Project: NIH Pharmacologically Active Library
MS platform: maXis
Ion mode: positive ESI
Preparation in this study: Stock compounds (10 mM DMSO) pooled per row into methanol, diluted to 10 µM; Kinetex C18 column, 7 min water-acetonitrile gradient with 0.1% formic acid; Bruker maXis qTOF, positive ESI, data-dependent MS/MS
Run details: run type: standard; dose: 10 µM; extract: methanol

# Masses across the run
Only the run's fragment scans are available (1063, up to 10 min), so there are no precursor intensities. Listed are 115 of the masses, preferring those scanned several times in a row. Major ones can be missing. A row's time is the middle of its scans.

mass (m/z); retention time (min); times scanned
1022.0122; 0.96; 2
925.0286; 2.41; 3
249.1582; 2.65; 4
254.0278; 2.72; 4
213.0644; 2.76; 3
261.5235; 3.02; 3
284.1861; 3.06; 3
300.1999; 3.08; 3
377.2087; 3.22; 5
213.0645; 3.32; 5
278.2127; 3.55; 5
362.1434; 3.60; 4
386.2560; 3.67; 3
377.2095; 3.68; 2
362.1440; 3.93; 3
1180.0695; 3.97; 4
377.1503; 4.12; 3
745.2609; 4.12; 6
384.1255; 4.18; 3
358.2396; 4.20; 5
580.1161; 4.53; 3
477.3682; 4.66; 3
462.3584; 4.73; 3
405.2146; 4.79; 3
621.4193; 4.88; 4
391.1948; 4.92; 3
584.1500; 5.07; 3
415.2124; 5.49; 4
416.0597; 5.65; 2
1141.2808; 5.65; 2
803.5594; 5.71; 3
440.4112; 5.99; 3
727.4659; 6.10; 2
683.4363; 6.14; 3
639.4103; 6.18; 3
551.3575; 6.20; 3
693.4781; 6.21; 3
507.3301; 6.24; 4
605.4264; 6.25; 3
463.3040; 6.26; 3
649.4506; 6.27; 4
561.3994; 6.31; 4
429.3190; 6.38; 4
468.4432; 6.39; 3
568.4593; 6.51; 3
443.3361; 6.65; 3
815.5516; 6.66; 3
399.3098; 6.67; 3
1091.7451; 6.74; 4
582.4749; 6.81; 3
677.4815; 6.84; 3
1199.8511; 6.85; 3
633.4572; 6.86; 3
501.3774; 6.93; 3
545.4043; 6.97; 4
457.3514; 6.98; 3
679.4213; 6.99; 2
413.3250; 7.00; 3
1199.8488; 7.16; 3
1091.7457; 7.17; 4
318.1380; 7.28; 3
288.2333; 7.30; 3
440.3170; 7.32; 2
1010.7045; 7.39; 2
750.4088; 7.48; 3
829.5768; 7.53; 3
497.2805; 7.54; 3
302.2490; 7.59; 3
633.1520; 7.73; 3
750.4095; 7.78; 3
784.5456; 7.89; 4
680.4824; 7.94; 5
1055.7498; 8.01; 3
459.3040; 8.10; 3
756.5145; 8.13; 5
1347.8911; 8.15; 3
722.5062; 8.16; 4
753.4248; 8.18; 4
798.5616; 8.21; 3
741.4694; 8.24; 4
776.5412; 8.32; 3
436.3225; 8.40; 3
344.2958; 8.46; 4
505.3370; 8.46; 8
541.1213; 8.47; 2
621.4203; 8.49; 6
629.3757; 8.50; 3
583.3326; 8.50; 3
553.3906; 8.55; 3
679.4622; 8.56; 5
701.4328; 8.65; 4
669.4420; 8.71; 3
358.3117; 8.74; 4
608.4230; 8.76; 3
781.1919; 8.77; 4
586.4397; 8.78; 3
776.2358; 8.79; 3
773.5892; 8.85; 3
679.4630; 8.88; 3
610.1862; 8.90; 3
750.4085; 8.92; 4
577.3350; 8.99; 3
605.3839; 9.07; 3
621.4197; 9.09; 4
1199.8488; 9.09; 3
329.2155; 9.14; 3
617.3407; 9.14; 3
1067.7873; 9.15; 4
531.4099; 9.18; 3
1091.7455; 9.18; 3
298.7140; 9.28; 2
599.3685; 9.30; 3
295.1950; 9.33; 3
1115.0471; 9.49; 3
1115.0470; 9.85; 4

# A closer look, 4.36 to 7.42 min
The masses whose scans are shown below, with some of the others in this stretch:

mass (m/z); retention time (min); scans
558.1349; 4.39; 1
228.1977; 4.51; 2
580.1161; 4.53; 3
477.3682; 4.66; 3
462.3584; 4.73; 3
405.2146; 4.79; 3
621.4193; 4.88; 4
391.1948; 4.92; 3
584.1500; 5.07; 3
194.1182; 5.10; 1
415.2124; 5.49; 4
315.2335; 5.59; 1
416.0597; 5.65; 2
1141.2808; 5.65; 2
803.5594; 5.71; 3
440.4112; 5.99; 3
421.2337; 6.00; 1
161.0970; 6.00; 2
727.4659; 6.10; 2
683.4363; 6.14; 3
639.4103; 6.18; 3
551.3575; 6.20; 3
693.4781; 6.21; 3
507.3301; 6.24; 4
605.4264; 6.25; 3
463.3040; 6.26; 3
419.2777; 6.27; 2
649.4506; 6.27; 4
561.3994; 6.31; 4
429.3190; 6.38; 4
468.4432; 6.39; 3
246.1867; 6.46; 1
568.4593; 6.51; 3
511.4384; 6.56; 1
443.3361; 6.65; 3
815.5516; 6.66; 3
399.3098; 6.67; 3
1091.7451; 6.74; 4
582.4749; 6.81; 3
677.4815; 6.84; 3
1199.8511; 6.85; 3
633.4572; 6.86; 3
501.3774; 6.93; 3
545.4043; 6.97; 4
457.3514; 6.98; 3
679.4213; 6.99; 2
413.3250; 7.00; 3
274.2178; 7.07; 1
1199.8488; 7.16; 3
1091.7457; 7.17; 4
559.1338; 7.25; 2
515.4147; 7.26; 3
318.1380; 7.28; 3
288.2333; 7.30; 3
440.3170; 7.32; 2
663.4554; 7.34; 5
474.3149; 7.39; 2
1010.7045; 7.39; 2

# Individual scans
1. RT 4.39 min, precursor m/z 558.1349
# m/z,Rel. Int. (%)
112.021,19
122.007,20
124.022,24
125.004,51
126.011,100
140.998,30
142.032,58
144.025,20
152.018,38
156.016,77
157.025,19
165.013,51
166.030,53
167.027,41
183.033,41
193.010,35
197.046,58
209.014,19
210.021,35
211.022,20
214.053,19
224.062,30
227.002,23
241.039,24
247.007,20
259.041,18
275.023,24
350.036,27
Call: C21H27N5O9S2, seen as [M+H]+; assigned to cefpodoxime proxetil, COCC1=C(C(=O)OC(C)OC(=O)OC(C)C)N2C(=O)C(NC(=O)C(=NOC)c3csc(N)n3)C2SC1. Estimated probability 0.93.
Chance of each structure for C21H27N5O9S2 [M+H]+:
- 0.93 cefpodoxime proxetil, COCC1=C(C(=O)OC(C)OC(=O)OC(C)C)N2C(=O)C(NC(=O)C(=NOC)c3csc(N)n3)C2SC1
- 0.07 none of these
Peaks:
- 112.021 C5H6NS+
- 124.022 C6H6NS+
- 126.011 C4H4N3S+
- 157.025 C5H5N2O4+
- 210.021 C9H8NO3S+
- 214.053 C9H12NO3S+

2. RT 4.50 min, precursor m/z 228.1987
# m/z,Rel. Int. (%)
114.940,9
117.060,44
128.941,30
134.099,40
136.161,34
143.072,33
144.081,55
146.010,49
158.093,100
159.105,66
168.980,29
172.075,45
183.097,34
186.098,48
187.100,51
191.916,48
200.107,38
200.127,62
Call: Tentative composition C13H26NO2+. A better scan would help confirm this. Some main peaks are unassigned, so the spectrum may be mixed.

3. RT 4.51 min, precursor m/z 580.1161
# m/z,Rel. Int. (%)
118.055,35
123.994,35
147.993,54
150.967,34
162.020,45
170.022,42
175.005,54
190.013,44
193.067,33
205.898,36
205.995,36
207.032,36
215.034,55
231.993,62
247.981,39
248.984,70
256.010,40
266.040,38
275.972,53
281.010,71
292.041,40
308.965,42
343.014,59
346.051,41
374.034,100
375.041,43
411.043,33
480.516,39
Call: [M+Na]+ of C21H27N5O9S2, probably cefpodoxime proxetil, COCC1=C(C(=O)OC(C)OC(=O)OC(C)C)N2C(=O)C(NC(=O)C(=NOC)c3csc(N)n3)C2SC1. Estimated probability 0.73.
Chance of each structure for C21H27N5O9S2 [M+Na]+:
- 0.73 cefpodoxime proxetil, COCC1=C(C(=O)OC(C)OC(=O)OC(C)C)N2C(=O)C(NC(=O)C(=NOC)c3csc(N)n3)C2SC1
- 0.27 none of these

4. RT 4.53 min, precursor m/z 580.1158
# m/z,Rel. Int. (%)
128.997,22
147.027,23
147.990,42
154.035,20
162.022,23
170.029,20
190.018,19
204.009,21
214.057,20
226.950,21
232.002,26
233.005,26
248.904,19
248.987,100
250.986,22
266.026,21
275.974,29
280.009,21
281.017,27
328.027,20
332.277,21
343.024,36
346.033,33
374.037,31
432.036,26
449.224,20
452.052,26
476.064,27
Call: [M+Na]+ of C21H27N5O9S2, probably cefpodoxime proxetil, COCC1=C(C(=O)OC(C)OC(=O)OC(C)C)N2C(=O)C(NC(=O)C(=NOC)c3csc(N)n3)C2SC1. Estimated probability 0.79.
Chance of each structure for C21H27N5O9S2 [M+Na]+:
- 0.79 cefpodoxime proxetil, COCC1=C(C(=O)OC(C)OC(=O)OC(C)C)N2C(=O)C(NC(=O)C(=NOC)c3csc(N)n3)C2SC1
- 0.21 none of these
Peaks:
- 128.997 C3H6NaO2S+
- 162.022 C5H8NO3S+

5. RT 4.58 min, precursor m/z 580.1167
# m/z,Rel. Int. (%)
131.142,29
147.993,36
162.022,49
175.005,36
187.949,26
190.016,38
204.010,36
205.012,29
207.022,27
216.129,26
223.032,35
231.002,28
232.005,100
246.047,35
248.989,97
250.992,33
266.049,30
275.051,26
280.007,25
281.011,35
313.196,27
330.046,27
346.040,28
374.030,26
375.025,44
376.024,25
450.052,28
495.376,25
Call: C21H27N5O9S2, seen as [M+Na]+; assigned to cefpodoxime proxetil, COCC1=C(C(=O)OC(C)OC(=O)OC(C)C)N2C(=O)C(NC(=O)C(=NOC)c3csc(N)n3)C2SC1. Estimated probability 0.93.
Chance of each structure for C21H27N5O9S2 [M+Na]+:
- 0.93 cefpodoxime proxetil, COCC1=C(C(=O)OC(C)OC(=O)OC(C)C)N2C(=O)C(NC(=O)C(=NOC)c3csc(N)n3)C2SC1
- 0.07 none of these
Peaks:
- 131.142 C8H19O+
- 162.022 C5H8NO3S+
- 187.949 CH2NO8S+

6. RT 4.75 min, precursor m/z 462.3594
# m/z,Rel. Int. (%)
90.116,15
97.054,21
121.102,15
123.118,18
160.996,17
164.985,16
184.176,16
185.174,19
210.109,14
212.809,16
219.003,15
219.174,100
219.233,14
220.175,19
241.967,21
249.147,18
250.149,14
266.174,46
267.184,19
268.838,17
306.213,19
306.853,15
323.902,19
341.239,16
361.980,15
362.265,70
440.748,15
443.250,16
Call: Tentative composition C28H48NO4+. Some main peaks are unassigned, so the spectrum may be mixed.

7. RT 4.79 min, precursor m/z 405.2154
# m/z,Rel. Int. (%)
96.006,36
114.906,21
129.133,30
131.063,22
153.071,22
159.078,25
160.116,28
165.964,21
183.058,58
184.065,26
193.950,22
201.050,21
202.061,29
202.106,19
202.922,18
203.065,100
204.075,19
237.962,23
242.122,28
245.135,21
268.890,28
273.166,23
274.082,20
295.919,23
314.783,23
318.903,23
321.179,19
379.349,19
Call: Tentatively flunarizine, Fc1ccc(C(c2ccc(F)cc2)N2CCN(CC=Cc3ccccc3)CC2)cc1 (C26H26F2N2, [M+H]+). Some main peaks are unassigned, so the spectrum may be mixed.

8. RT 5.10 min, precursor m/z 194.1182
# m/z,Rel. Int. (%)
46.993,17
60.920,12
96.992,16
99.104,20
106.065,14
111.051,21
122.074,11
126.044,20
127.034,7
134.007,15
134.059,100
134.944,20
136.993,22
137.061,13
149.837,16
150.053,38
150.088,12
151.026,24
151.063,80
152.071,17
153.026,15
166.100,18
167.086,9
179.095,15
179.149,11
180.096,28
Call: Ion C11H16NO2+, likely [M+H]+ of C11H15NO2; structure open. Estimated probability 0.91.
Chance of each structure for C11H15NO2 [M+H]+:
- 0.10 m-Cumenyl methylcarbamate, CNC(=O)Oc1cccc(C(C)C)c1
- 0.07 Ethyl 4-(dimethylamino)benzoate, CCOC(=O)c1ccc(N(C)C)cc1
- 0.83 none of these
Peaks:
- 106.065 C7H8N+
- 134.059 C8H8NO+
- 137.061 C8H9O2+
- 150.053 C8H8NO2+
- 152.071 C8H10NO2+

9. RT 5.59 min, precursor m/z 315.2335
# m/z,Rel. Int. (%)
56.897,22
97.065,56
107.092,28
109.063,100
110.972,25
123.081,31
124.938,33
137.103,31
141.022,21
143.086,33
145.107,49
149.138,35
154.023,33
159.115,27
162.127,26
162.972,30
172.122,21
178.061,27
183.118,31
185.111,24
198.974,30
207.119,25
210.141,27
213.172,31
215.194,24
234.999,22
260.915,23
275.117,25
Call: Tentative composition C21H31O2+. Some main peaks are unassigned, so the spectrum may be mixed.

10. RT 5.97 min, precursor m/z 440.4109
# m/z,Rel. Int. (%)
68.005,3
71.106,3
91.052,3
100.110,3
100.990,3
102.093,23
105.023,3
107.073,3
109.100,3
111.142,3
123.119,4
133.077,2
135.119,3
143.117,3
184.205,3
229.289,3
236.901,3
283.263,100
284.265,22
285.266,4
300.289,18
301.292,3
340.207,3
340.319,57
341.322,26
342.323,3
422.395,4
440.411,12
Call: Ion C27H54NO3+, likely [M+H]+ of C27H53NO3; structure open. Estimated probability 0.94. Likely class: Fatty Acyls.
Chance of each structure for C27H53NO3 [M+H]+:
- 0.21 CCCCCCCCCCCCCCCC(=O)OCCN1C(C)(C)CC(O)CC1(C)C (in silico)
- 0.79 none of these
Peaks:
- 283.263 C18H35O2+
- 300.289 C18H38NO2+
- 340.319 C21H42NO2+
- 422.395 C27H52NO2+
- 440.411 C27H54NO3+ precursor

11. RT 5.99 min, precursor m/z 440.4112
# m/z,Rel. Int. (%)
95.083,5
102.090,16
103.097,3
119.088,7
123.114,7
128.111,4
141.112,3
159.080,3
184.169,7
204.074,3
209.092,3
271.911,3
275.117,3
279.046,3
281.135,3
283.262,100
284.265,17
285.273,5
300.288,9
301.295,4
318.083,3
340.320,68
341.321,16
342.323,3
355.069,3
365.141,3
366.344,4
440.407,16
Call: Ion C27H54NO3+, likely [M+H]+ of C27H53NO3; structure open. Estimated probability 0.94. Likely class: Fatty Acyls.
Chance of each structure for C27H53NO3 [M+H]+:
- 0.21 CCCCCCCCCCCCCCCC(=O)OCCN1C(C)(C)CC(O)CC1(C)C (in silico)
- 0.79 none of these
Peaks:
- 102.090 C5H12NO+
- 184.169 C11H22NO+
- 283.262 C18H35O2+
- 300.288 C18H38NO2+
- 340.320 C21H42NO2+
- 440.407 C27H54NO3+ precursor

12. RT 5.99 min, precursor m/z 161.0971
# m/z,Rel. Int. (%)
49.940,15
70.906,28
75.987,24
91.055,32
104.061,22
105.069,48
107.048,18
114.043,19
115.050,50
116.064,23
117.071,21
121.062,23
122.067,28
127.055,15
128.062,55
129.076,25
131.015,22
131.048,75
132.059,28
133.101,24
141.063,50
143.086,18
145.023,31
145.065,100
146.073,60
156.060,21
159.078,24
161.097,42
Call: The ion is C11H13O+. Estimated probability 1.00.
Peaks:
- 91.055 C7H7+
- 105.069 C8H9+
- 107.048 C7H7O+
- 117.071 C9H9+
- 127.055 C10H7+
- 131.048 C9H7O+
- 133.101 C10H13+
- 143.086 C11H11+
- 145.065 C10H9O+
- 161.097 C11H13O+ precursor

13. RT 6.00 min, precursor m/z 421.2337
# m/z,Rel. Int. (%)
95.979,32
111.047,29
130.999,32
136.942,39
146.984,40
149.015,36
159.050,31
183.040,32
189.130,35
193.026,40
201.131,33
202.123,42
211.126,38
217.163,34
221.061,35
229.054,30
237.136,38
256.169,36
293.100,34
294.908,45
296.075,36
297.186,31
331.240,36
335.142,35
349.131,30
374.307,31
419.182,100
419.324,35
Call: Tentative composition C18H39NaO7P+. Some main peaks are unassigned, so the spectrum may be mixed.

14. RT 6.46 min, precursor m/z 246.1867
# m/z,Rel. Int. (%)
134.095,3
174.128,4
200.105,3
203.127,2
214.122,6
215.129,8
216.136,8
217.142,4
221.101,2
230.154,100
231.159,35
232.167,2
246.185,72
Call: Ion C16H24NO+, likely [M+H]+ of C16H23NO; structure open. Estimated probability 0.92.
Chance of each structure for C16H23NO [M+H]+:
- 0.33 5,7-ditert-butyl-2-methyl-1,3-benzoxazole, Cc1nc2cc(C(C)(C)C)cc(C(C)(C)C)c2o1
- 0.04 6,8-ditert-butyl-2H-pyrano[2,3-c]pyridine, CC(C)(C)c1cc2c(c(C(C)(C)C)n1)OCC=C2
- 0.63 none of these
Peaks:
- 216.136 C14H18NO+
- 230.154 C15H20NO+
- 246.185 C16H24NO+ precursor

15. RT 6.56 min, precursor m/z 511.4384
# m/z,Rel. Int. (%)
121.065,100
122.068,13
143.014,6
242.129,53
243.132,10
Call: The ion is C32H55N4O+. Estimated probability 1.00.
Peaks:
- 121.065 C8H9O+
- 242.129 C14H16N3O+

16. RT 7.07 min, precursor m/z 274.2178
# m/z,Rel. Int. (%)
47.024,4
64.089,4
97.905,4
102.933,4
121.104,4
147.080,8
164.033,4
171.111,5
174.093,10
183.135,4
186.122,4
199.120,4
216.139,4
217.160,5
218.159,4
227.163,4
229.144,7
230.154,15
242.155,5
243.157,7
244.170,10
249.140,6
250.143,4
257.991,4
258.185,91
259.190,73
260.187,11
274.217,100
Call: Ion C18H28NO+, likely [M+H]+ of C18H27NO; structure open. Estimated probability 0.84.
Chance of each structure for C18H27NO [M+H]+:
- 0.28 5,7-ditert-butyl-2-propan-2-yl-1,3-benzoxazole, CC(C)c1nc2cc(C(C)(C)C)cc(C(C)(C)C)c2o1
- 0.13 CC(C)(C)c1cc(C2=NCCC2)cc(C(C)(C)C)c1O (in silico)
- 0.03 4,7-ditert-butyl-5-propan-2-ylfuro[2,3-c]pyridine, CC(C)c1nc(C(C)(C)C)c2occc2c1C(C)(C)C
- 0.56 none of these
Peaks:
- 147.080 C10H11O+
- 216.139 C14H18NO+
- 217.160 C15H21O+
- 230.154 C15H20NO+
- 244.170 C16H22NO+
- 258.185 C17H24NO+
- 274.217 C18H28NO+ precursor

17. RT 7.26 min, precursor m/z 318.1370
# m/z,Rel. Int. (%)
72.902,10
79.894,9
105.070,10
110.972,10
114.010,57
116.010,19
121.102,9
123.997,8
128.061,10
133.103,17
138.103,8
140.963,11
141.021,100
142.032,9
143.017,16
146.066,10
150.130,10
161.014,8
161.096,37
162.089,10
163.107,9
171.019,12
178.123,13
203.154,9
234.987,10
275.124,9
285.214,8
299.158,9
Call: Tentative composition C17H21ClN3O+. Estimated probability 0.58.
Chance of each structure for C17H20ClN3O [M+H]+:
- 0.19 Cc1cc(N2Nc3ccc(Cl)cc3N2)c(O)c(C(C)(C)C)c1
- 0.06 Cc1cc(N=Nc2ccc(Cl)cc2N)c(O)c(C(C)(C)C)c1 (in silico)
- 0.04 CC(C)c1ccc(CC(=O)NC(C)c2cnc(Cl)cn2)cc1
- 0.03 Cc1cc(N=Nc2cc(Cl)ccc2N)c(O)c(C(C)(C)C)c1
- 0.68 none of these
Peaks:
- 105.070 C8H9+
- 121.102 C9H13+
- 138.103 C7H12N3+
- 141.021 C6H6ClN2+
- 161.014 C10H6Cl+
- 161.096 C11H13O+
- 162.089 C10H12NO+
- 178.123 C11H16NO+
- 203.154 C13H19N2+

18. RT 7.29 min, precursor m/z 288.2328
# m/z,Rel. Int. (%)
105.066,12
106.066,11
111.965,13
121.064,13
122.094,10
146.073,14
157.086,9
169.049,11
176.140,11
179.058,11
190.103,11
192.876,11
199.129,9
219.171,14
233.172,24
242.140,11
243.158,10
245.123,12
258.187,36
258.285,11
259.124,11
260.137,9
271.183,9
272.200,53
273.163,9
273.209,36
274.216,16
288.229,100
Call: Tentative composition C19H30NO+.

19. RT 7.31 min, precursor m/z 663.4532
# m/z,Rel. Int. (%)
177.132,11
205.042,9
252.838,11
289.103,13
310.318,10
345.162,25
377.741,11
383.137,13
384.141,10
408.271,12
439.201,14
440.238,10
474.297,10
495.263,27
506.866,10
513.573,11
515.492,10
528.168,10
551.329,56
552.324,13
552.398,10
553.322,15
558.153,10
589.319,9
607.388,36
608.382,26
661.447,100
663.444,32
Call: Tentative composition C42H64O4P+.

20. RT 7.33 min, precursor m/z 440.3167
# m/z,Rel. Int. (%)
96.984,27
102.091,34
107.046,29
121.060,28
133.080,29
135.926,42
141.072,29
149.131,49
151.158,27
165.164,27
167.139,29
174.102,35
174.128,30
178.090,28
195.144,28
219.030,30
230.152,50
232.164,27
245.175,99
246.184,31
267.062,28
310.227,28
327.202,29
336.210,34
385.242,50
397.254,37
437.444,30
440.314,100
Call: Tentative composition C28H42NO3+. Some main peaks are unassigned, so the spectrum may be mixed.

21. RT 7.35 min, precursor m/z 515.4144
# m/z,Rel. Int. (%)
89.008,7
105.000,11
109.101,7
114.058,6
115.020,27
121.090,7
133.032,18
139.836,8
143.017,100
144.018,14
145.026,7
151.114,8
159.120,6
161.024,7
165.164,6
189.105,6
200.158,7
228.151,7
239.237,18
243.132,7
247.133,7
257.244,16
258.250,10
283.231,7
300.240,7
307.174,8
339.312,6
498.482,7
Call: Tentative composition C30H59O4S+. Estimated probability 0.73.
Peaks:
- 105.000 C3H5O2S+
- 109.101 C8H13+
- 115.020 C5H7OS+
- 133.032 C5H9O2S+
- 143.017 C6H7O2S+
- 159.120 C9H19S+
- 165.164 C12H21+
- 239.237 C16H31O+
- 257.244 C16H33O2+

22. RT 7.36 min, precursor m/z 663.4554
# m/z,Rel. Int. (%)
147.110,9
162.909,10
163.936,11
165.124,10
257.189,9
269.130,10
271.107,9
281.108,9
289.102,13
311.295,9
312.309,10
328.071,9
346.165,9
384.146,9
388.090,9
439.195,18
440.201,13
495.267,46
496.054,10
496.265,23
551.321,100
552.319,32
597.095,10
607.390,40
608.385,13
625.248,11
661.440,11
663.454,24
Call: The ion is C42H64O4P+. Estimated probability 0.96.
Chance of each structure for C42H63O4P [M+H]+:
- 0.17 Tris(2,4-di-tert-butylphenyl)phosphate, CC(C)(C)c1ccc(OP(=O)(Oc2ccc(C(C)(C)C)cc2C(C)(C)C)Oc2ccc(C(C)(C)C)cc2C(C)(C)C)c(C(C)(C)C)c1
- 0.03 tris(2,5-ditert-butylphenyl) phosphate, CC(C)(C)c1ccc(C(C)(C)C)c(OP(=O)(Oc2cc(C(C)(C)C)ccc2C(C)(C)C)Oc2cc(C(C)(C)C)ccc2C(C)(C)C)c1
- 0.80 none of these
Peaks:
- 257.189 C18H25O+
- 271.107 C13H20O4P+
- 289.102 C23H13+
- 495.267 C30H40O4P+
- 551.321 C34H48O4P+
- 607.390 C38H56O4P+
- 663.454 C42H64O4P+ precursor

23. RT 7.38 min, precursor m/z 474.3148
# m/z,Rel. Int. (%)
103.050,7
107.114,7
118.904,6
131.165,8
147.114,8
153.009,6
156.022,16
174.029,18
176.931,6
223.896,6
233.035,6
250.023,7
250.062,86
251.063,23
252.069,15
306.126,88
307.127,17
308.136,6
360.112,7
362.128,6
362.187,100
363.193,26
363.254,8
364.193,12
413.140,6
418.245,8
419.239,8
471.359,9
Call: Ion C28H45NO3P+, likely [M+H]+ of C28H44NO3P; structure open. Estimated probability 0.73.
Chance of each structure for C28H44NO3P [M+H]+:
- 0.15 CC(C)(C)c1ccc(OP(N)(=O)Oc2ccc(C(C)(C)C)cc2C(C)(C)C)c(C(C)(C)C)c1 (in silico)
- 0.85 none of these
Peaks:
- 174.029 C6H9NO3P+
- 233.035 C12H10O3P+
- 306.126 C16H21NO3P+
- 362.187 C20H29NO3P+
- 418.245 C24H37NO3P+

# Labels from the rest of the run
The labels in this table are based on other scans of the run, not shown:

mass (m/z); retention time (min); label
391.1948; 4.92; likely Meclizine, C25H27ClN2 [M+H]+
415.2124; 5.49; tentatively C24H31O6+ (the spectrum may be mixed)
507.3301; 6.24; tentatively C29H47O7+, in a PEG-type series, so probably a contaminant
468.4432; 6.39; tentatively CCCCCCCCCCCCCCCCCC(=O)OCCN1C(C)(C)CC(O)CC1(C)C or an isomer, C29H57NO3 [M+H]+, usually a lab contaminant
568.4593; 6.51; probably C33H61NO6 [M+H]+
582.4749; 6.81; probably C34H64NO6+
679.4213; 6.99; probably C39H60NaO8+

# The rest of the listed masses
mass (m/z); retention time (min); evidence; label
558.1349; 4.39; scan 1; cefpodoxime proxetil, C21H27N5O9S2 [M+H]+
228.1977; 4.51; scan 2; tentatively C13H26NO2+ (the spectrum may be mixed)
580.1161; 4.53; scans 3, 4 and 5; likely cefpodoxime proxetil, C21H27N5O9S2 [M+Na]+
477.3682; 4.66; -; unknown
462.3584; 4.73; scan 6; tentatively C28H48NO4+ (the spectrum may be mixed)
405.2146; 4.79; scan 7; tentatively flunarizine, C26H26F2N2 [M+H]+ (the spectrum may be mixed)
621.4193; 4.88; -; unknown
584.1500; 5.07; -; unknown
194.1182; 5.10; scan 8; probably C11H15NO2 [M+H]+
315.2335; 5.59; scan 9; tentatively C21H31O2+ (the spectrum may be mixed)
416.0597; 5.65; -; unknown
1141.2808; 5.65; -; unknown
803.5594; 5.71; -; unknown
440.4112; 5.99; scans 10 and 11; probably C27H53NO3 [M+H]+
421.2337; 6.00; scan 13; tentatively C18H39NaO7P+ (the spectrum may be mixed)
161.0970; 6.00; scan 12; C11H13O+
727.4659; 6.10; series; likely an ethoxylated polymer, in a series 44.026 Da apart in neutral mass
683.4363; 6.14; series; likely an ethoxylated polymer, in a series 44.026 Da apart in neutral mass
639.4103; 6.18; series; likely an ethoxylated polymer, in a series 44.026 Da apart in neutral mass
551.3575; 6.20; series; likely an ethoxylated polymer, in a series 44.026 Da apart in neutral mass
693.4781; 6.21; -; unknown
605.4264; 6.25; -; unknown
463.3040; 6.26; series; likely an ethoxylated polymer, in a series 44.026 Da apart in neutral mass
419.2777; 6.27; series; likely an ethoxylated polymer, in a series 44.026 Da apart in neutral mass
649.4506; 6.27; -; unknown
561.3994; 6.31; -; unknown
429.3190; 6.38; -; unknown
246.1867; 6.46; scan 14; probably C16H23NO [M+H]+
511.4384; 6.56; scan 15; C32H55N4O+
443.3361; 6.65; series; likely an ethoxylated polymer, in a series 44.026 Da apart in neutral mass
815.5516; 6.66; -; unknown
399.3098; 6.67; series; likely an ethoxylated polymer, in a series 44.026 Da apart in neutral mass
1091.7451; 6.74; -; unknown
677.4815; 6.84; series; likely an ethoxylated polymer, in a series 44.026 Da apart in neutral mass
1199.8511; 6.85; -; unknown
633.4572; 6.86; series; likely an ethoxylated polymer, in a series 44.026 Da apart in neutral mass
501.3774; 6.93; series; likely an ethoxylated polymer, in a series 44.026 Da apart in neutral mass
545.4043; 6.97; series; likely an ethoxylated polymer, in a series 44.026 Da apart in neutral mass
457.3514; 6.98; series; likely an ethoxylated polymer, in a series 44.026 Da apart in neutral mass
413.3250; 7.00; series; likely an ethoxylated polymer, in a series 44.026 Da apart in neutral mass
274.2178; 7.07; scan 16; probably C18H27NO [M+H]+
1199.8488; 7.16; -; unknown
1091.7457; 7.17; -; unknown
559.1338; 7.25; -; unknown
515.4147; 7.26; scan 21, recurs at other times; tentatively C30H59O4S+ (perhaps background, or a peak's tail)
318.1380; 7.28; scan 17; tentatively C17H21ClN3O+
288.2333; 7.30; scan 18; tentatively C19H30NO+
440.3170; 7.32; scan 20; tentatively C28H42NO3+ (the spectrum may be mixed)
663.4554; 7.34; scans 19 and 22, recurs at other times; tentatively C42H64O4P+ (perhaps background, or a peak's tail)
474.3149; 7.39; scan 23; probably C28H44NO3P [M+H]+
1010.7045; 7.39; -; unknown